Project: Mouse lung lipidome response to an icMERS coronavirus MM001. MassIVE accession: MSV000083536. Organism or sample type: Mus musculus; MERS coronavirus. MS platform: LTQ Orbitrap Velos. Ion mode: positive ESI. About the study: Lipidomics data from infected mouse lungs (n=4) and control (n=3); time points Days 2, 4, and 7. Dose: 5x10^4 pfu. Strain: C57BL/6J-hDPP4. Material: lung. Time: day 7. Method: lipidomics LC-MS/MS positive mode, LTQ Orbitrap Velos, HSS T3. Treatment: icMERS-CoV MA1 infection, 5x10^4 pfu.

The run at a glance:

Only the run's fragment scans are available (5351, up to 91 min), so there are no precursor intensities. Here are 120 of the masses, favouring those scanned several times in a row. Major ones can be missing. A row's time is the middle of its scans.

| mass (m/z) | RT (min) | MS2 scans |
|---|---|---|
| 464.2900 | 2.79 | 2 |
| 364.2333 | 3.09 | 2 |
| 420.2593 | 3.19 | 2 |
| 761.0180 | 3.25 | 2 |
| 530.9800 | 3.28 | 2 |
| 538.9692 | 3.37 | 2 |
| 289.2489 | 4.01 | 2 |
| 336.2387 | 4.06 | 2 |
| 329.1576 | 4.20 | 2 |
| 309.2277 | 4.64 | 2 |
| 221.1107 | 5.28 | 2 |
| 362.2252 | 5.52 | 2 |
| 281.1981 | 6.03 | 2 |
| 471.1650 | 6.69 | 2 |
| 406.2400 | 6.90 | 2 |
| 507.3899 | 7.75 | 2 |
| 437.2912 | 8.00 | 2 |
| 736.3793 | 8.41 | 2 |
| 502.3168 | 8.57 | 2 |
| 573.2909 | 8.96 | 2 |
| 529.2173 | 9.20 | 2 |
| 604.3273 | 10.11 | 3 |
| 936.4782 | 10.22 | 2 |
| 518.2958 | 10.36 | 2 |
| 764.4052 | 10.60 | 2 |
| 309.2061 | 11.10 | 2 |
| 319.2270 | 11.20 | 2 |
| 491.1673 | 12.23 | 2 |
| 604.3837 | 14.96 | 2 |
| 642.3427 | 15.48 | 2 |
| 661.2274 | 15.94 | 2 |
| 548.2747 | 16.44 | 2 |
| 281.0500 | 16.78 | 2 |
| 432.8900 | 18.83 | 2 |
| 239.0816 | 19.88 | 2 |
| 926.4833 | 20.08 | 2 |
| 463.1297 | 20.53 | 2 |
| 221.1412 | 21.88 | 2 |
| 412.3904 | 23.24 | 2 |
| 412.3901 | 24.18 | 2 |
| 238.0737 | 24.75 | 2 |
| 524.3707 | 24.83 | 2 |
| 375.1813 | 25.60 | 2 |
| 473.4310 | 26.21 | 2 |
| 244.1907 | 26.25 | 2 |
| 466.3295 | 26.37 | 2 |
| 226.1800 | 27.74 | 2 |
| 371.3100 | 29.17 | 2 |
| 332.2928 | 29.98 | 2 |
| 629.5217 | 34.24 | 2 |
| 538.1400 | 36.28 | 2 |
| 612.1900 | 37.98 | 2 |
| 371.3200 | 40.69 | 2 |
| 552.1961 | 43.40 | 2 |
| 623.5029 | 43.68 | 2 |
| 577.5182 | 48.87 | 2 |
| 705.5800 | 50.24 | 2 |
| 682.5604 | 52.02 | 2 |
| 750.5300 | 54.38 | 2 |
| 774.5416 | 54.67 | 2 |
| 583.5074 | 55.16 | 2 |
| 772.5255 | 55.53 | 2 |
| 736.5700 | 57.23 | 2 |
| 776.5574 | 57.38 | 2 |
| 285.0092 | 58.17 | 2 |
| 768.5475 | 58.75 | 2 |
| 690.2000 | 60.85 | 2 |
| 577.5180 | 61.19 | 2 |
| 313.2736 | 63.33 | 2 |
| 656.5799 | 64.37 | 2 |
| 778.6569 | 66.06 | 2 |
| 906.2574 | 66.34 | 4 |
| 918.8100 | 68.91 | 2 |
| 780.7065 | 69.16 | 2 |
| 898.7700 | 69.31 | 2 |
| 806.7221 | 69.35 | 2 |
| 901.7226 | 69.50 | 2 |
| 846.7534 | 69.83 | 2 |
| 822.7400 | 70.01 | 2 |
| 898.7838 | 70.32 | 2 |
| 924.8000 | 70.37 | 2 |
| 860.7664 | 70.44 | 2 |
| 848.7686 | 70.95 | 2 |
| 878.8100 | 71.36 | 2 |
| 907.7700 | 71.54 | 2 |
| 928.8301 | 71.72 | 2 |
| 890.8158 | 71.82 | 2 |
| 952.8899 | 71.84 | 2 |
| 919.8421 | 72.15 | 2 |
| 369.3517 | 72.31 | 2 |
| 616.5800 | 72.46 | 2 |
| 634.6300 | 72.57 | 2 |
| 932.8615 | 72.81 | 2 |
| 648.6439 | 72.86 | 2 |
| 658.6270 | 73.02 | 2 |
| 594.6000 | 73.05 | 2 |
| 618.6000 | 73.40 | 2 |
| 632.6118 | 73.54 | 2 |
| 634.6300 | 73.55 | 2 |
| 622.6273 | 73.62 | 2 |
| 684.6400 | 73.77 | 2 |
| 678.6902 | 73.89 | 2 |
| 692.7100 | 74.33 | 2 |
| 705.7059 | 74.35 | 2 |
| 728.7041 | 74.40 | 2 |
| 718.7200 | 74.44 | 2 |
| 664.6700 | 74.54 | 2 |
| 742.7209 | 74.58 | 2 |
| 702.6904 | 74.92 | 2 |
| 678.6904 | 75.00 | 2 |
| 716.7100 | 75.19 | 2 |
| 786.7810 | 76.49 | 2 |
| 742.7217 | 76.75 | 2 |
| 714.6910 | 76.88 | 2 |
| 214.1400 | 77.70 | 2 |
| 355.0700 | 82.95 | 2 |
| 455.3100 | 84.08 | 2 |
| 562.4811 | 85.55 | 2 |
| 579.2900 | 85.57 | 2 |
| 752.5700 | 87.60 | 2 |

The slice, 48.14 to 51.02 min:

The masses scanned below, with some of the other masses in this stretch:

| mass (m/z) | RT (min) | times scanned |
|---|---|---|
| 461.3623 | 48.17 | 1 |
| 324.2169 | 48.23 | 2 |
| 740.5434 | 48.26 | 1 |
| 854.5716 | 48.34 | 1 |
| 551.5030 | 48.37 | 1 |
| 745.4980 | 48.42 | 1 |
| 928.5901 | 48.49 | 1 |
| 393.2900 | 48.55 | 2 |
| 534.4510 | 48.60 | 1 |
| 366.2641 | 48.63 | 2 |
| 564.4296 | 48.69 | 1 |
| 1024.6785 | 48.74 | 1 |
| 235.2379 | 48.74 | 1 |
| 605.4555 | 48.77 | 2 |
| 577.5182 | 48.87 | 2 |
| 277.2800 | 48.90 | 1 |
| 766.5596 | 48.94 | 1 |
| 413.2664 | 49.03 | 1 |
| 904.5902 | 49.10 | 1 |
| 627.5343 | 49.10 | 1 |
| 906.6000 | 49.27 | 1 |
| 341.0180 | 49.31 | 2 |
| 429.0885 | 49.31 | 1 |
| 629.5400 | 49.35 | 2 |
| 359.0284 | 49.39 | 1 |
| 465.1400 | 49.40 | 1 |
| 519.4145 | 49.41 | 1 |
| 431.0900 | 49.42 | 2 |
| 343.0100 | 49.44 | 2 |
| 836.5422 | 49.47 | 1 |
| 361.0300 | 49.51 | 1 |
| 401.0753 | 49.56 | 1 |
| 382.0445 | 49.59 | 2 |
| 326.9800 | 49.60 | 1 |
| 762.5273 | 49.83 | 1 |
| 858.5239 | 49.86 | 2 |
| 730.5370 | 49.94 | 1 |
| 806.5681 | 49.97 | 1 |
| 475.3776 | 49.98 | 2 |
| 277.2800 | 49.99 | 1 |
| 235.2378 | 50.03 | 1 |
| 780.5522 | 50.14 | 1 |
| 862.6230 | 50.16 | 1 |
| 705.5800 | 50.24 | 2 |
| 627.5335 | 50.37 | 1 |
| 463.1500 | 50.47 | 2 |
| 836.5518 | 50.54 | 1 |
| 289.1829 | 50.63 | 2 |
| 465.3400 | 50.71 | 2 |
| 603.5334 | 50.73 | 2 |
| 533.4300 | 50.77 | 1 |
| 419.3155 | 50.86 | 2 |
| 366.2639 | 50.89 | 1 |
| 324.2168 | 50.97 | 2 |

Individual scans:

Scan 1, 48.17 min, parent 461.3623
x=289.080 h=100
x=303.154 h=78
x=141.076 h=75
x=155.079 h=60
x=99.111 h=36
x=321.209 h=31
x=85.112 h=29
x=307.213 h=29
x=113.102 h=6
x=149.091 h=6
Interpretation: Small ions: 149.091 C5H13N2O3+, 141.076 C5H9N4O+.

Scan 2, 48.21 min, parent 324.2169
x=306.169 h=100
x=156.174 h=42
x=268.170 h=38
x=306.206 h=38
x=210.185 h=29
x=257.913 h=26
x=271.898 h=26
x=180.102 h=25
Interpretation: Tentative composition C18H30NO4+.

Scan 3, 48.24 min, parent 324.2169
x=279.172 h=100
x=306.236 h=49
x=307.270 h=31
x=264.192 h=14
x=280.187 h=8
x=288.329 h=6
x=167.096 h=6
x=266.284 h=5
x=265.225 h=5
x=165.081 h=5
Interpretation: Tentative composition C18H30NO4+. This scan alone may not settle the call.

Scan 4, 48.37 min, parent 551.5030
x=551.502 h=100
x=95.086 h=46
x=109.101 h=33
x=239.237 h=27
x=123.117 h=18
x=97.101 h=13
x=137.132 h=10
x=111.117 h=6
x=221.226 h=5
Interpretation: Composition C35H67O4+; not identified further. Confidence 1.00.
Fragment ions: 551.502: precursor; 239.237: C16H31O+; 221.226: C16H29+; 137.132: C10H17+; 123.117: C9H15+; 111.117: C8H15+; 109.101: C8H13+; 97.101: C7H13+; 95.086: C7H11+

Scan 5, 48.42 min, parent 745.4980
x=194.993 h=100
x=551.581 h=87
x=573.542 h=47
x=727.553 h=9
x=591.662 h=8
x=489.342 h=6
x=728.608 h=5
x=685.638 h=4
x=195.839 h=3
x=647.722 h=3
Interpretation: Tentative composition C38H75NaO10P+. Confidence 0.76.
Fragment ions: 573.542: C35H73O5+ (C3H2NaO5P lost)

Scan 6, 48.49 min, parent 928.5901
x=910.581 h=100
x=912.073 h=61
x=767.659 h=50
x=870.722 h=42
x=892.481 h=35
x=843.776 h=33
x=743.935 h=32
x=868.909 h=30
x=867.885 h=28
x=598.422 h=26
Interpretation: Tentative composition C49H87NO13P+. Much of the strong signal is not assigned to this ion.

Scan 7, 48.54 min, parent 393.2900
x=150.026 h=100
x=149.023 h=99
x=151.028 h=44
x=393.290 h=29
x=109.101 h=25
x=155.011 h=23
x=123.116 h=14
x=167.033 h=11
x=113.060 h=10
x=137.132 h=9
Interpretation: Small ions: 137.132 C10H17+, 123.116 C9H15+, 113.060 C6H9O2+, 109.101 C8H13+.

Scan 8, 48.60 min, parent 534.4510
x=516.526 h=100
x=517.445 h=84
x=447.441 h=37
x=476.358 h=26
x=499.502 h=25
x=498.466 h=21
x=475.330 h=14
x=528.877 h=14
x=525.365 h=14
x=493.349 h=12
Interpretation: Tentative composition C33H60NO4+.

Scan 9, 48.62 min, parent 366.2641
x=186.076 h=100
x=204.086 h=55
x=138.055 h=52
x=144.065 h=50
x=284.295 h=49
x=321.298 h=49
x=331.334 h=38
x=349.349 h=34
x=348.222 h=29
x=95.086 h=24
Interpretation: Small ions: 144.065 C6H10NO3+, 95.086 C7H11+.

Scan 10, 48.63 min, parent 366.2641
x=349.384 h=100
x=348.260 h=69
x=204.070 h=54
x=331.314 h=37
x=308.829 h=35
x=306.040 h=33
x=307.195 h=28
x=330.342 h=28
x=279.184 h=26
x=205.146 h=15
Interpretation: Tentative composition C21H36NO4+. Much of the strong signal is not assigned to this ion.

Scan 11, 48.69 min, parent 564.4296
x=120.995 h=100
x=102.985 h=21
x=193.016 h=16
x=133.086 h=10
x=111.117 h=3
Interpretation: Ion C30H62NO6S+, likely [M+NH4]+ of C30H58O6S; structure open. Confidence 0.82.
Candidates for C30H58O6S [M+NH4]+, with the chance of each: 0.46 Propanoic acid, 3,3'-sulfonylbis-, didodecyl ester, CCCCCCCCCCCCOC(=O)CCS(=O)(=O)CCC(=O)OCCCCCCCCCCCC; 0.54 other
Fragment ions: 193.016: C6H9O5S+; 120.995: C3H5O3S+; 102.985: C3H3O2S+

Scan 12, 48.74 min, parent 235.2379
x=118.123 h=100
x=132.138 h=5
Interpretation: Composition C12H31N2O2+; not identified further. Confidence 0.97.
Fragment ions: 132.138: C7H18NO+ (C5H13NO lost); 118.123: C6H16NO+ (C6H15NO lost)

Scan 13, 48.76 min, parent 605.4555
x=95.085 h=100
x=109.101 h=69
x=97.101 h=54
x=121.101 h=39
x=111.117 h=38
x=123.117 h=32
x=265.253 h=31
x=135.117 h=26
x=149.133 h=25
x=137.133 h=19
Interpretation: Tentative composition C40H61O4+. Confidence 0.79.
Fragment ions: 265.253: C18H33O+; 149.133: C11H17+; 137.133: C10H17+; 135.117: C10H15+; 123.117: C9H15+; 121.101: C9H13+; 111.117: C8H15+; 109.101: C8H13+; 97.101: C7H13+; 95.085: C7H11+

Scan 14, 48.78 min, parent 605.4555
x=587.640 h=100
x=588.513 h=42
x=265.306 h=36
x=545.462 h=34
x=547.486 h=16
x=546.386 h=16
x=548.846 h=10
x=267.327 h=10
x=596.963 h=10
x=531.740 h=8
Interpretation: Tentative composition C40H61O4+. This scan alone may not settle the call.

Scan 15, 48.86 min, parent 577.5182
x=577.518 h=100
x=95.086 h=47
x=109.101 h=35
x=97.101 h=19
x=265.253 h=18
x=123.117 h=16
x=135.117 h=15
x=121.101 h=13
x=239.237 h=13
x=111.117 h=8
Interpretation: Composition C37H69O4+; not identified further. Confidence 1.00.
Fragment ions: 577.518: precursor; 265.253: C18H33O+; 239.237: C16H31O+; 135.117: C10H15+; 123.117: C9H15+; 121.101: C9H13+; 111.117: C8H15+; 109.101: C8H13+; 97.101: C7H13+; 95.086: C7H11+

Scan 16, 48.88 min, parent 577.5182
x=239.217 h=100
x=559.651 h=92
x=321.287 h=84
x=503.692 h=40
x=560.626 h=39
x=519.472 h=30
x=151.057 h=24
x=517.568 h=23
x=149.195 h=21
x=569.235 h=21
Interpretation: Composition C37H69O4+; not identified further. This scan alone may not settle the call.

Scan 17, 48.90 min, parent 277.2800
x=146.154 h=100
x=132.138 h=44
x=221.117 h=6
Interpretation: Unknown.

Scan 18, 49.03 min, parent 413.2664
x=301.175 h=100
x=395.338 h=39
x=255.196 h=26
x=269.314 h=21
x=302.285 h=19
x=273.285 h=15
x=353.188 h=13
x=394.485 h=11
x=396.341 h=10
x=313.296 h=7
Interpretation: Tentative composition C24H38NaO4+. Another ion of the same compound would help confirm this.

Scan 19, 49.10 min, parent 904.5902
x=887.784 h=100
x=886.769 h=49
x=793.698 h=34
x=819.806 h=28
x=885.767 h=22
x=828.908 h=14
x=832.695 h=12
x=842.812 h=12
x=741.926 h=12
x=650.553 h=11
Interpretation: Tentative composition C47H87NO13P+. Much of the strong signal is not assigned to this ion.

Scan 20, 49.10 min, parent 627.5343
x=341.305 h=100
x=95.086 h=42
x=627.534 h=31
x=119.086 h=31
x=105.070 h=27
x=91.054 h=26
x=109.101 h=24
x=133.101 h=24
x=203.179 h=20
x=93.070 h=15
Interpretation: Ion C41H71O4+, likely [M+H-H2O]+ of C41H72O5; structure open. Confidence 0.95.
Fragment ions: 627.534: precursor; 341.305: C21H41O3+; 203.179: C15H23+; 133.101: C10H13+; 119.086: C9H11+; 109.101: C8H13+; 105.070: C8H9+; 95.086: C7H11+; 93.070: C7H9+; 91.054: C7H7+

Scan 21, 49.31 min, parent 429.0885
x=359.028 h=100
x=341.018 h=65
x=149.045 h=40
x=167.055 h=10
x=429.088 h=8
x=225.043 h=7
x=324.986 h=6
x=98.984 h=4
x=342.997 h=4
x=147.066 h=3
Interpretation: Likely siloxane background ion. Confidence 0.95.

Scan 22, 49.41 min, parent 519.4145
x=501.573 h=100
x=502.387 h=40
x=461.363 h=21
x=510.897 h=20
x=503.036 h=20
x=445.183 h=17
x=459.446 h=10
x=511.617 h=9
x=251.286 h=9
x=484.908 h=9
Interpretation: Tentative composition C31H55N2O4+.

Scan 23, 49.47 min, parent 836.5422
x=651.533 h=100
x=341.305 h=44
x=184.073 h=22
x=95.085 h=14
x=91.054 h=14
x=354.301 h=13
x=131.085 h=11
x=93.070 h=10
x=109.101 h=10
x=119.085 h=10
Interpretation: Level 3: PS 40:6 | C46H78NO10P | [M+H]+. Sum composition; the individual chains are not resolved.
Fragment ions: 354.301: C21H40NO3+; 341.305: C21H41O3+; 131.085: C10H11+; 119.085: C9H11+; 109.101: C8H13+; 95.085: C7H11+; 93.070: C7H9+; 91.054: C7H7+

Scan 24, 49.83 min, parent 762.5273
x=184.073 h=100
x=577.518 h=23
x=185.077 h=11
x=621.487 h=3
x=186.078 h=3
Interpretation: Ion C40H77NO10P+, likely [M+H]+ of C40H76NO10P; structure open. Confidence 0.99. Likely class: Glycerophospholipids.
Fragment ions: 577.518: C37H69O4+ (C3H8NO6P lost); 184.073: C5H15NO4P+

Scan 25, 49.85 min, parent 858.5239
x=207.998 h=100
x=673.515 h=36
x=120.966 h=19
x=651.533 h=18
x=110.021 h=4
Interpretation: Tentatively the lipid PS 40:6 (C46H78NO10P, [M+Na]+). Confidence 0.54.
Fragment ions: 207.998: C3H8NNaO6P+; 110.021: C3H5NNaO2+

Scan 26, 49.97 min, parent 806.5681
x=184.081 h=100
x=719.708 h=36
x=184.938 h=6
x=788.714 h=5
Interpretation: Tentative composition C46H81NO8P+.

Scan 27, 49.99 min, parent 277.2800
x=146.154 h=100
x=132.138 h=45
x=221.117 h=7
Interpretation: No annotation.

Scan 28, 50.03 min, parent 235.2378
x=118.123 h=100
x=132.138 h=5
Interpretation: Composition C12H31N2O2+; not identified further. Confidence 0.97.
Fragment ions: 132.138: C7H18NO+ (C5H13NO lost); 118.123: C6H16NO+ (C6H15NO lost)

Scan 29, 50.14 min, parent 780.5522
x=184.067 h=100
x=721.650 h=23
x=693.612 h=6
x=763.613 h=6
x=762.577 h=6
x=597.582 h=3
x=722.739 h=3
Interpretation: Tentative composition C44H79NO8P+. Much of the strong signal is not assigned to this ion.

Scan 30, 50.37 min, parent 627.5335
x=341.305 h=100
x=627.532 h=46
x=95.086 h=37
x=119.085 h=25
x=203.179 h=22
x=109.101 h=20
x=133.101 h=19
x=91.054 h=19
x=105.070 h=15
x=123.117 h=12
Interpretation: Ion C41H71O4+, likely [M+H-H2O]+ of C41H72O5; structure open. Confidence 0.95.
Fragment ions: 627.532: precursor; 341.305: C21H41O3+; 203.179: C15H23+; 133.101: C10H13+; 123.117: C9H15+; 119.085: C9H11+; 109.101: C8H13+; 105.070: C8H9+; 95.086: C7H11+; 91.054: C7H7+

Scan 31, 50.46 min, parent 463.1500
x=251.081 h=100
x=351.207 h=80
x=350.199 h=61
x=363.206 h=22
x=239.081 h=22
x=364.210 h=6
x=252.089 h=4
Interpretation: Candidate ion formulas, none certain: C26H27N2O2S2+ 0.11.

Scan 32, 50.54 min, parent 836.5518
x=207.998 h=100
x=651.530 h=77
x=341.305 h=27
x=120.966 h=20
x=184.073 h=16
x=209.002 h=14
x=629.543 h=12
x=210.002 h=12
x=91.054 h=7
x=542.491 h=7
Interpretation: Small ions: 91.054 C7H7+.

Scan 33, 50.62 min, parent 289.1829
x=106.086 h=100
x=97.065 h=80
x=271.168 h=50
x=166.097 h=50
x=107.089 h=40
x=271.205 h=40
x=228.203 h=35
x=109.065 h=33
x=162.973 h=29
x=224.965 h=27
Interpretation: Small ions: 106.086 C4H12NO2+.

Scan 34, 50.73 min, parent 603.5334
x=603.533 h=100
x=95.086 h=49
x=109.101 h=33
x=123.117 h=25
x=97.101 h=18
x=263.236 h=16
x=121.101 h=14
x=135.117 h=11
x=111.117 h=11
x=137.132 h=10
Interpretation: Ion C39H71O4+, likely [M+H-H2O]+ of C39H72O5; structure open. Confidence 0.92. Likely class: Glycerolipids.
Fragment ions: 603.533: precursor; 263.236: C18H31O+; 137.132: C10H17+; 135.117: C10H15+; 123.117: C9H15+; 121.101: C9H13+; 111.117: C8H15+; 109.101: C8H13+; 97.101: C7H13+; 95.086: C7H11+

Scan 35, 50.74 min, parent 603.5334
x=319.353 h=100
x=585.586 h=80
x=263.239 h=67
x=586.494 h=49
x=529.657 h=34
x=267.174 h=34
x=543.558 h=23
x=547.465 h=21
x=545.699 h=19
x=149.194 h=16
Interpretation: Tentative composition C39H71O4+.

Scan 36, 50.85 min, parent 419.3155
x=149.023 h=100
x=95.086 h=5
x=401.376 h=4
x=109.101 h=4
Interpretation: Composition C26H43O4+; not identified further. Confidence 0.94.
Candidates for C26H42O4 [M+H]+, with the chance of each: 0.06 Diisononyl phthalate, CC(C)CCCCCCOC(=O)c1ccccc1C(=O)OCCCCCCC(C)C; 0.06 Octyl decyl phthalate, CCCCCCCCCCOC(=O)c1ccccc1C(=O)OCCCCCCCC; 0.05 1-O-dodecyl 2-O-(4-methylpentyl) benzene-1,2-dicarboxylate, CCCCCCCCCCCCOC(=O)c1ccccc1C(=O)OCCCC(C)C; 0.04 Dinonyl phthalate, CCCCCCCCCOC(=O)c1ccccc1C(=O)OCCCCCCCCC; 0.03 Di(2-nonyl) phthalate, CCCCCCCC(C)OC(=O)c1ccccc1C(=O)OC(C)CCCCCCC; 0.76 other
Fragment ions: 149.023: C8H5O3+; 95.086: C7H11+

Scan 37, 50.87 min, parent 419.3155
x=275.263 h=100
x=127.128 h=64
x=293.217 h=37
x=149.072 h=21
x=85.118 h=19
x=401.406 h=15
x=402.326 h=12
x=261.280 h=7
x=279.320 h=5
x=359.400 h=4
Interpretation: Composition C26H43O4+; not identified further. This scan alone may not settle the call. Much of the strong signal is not assigned to this ion.

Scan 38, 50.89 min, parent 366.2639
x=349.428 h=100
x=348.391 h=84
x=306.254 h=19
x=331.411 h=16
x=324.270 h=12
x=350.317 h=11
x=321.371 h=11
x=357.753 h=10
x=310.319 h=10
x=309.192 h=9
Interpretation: Tentative composition C21H36NO4+. Much of the strong signal is not assigned to this ion.

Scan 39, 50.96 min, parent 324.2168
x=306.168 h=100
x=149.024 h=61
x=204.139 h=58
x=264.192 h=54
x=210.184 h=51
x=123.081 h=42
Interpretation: Tentative composition C18H30NO4+.

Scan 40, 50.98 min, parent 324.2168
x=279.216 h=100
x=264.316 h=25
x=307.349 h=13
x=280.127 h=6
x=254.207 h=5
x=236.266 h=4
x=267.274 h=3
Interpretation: Tentative composition C18H30NO4+. This scan alone may not settle the call. Much of the strong signal is not assigned to this ion.

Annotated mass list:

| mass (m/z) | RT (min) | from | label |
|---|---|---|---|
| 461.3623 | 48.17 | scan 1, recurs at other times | unknown (perhaps background, or a peak's tail) |
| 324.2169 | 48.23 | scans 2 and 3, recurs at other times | tentatively C18H30NO4+ (perhaps background, or a peak's tail) |
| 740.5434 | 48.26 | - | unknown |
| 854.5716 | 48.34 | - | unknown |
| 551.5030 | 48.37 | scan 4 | C35H67O4+ |
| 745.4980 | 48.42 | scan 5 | tentatively C38H75NaO10P+ |
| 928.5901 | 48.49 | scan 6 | tentatively C49H87NO13P+ (the spectrum may be mixed) |
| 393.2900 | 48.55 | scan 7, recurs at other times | unknown (perhaps background, or a peak's tail) |
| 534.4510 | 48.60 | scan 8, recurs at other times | tentatively C33H60NO4+ (perhaps background, or a peak's tail) |
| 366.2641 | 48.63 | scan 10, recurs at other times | tentatively C21H36NO4+ (the spectrum may be mixed) (perhaps background, or a peak's tail) |
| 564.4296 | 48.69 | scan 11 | probably C30H58O6S [M+NH4]+ |
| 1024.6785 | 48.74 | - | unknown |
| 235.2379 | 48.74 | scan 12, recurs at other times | C12H31N2O2+ (perhaps background, or a peak's tail) |
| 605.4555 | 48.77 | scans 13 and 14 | tentatively C40H61O4+ |
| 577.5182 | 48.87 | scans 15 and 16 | C37H69O4+ |
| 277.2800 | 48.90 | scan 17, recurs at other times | unknown (perhaps background, or a peak's tail) |
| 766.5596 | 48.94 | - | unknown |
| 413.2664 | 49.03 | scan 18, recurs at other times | tentatively C24H38NaO4+ (perhaps background, or a peak's tail) |
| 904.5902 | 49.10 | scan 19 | tentatively C47H87NO13P+ (the spectrum may be mixed) |
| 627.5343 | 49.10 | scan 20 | probably C41H72O5 [M+H-H2O]+ |
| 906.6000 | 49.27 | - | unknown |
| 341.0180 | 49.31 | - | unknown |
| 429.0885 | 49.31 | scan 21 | probably a siloxane background ion |
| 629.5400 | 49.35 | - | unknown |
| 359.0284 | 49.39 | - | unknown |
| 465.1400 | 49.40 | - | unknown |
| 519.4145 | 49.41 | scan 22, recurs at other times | tentatively C31H55N2O4+ (perhaps background, or a peak's tail) |
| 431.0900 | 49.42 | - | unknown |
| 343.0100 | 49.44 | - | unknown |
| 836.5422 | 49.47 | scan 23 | PS 40:6, C46H78NO10P [M+H]+ |
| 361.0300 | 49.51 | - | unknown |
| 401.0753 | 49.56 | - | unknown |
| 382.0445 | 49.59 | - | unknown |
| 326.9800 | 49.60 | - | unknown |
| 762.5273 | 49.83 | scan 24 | probably C40H76NO10P [M+H]+ |
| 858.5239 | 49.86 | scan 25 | tentatively PS 40:6, C46H78NO10P [M+Na]+ |
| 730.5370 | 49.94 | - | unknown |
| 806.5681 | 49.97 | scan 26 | tentatively C46H81NO8P+ |
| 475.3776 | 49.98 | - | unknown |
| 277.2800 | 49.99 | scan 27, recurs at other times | unknown (perhaps background, or a peak's tail) |
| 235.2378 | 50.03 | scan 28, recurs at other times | C12H31N2O2+ (perhaps background, or a peak's tail) |
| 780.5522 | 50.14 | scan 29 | tentatively C44H79NO8P+ (the spectrum may be mixed) |
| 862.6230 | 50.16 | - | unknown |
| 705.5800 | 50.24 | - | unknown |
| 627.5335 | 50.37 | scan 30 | probably C41H72O5 [M+H-H2O]+ |
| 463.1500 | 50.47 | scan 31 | unknown |
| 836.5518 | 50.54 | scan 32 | unknown |
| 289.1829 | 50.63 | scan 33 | unknown |
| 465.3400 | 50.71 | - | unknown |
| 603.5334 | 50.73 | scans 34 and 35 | probably C39H72O5 [M+H-H2O]+ |
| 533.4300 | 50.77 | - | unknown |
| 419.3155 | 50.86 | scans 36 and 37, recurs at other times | C26H43O4+ (perhaps background, or a peak's tail) |
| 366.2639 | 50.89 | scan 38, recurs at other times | tentatively C21H36NO4+ (the spectrum may be mixed) (perhaps background, or a peak's tail) |
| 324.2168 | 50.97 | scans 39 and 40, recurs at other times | tentatively C18H30NO4+ (perhaps background, or a peak's tail) |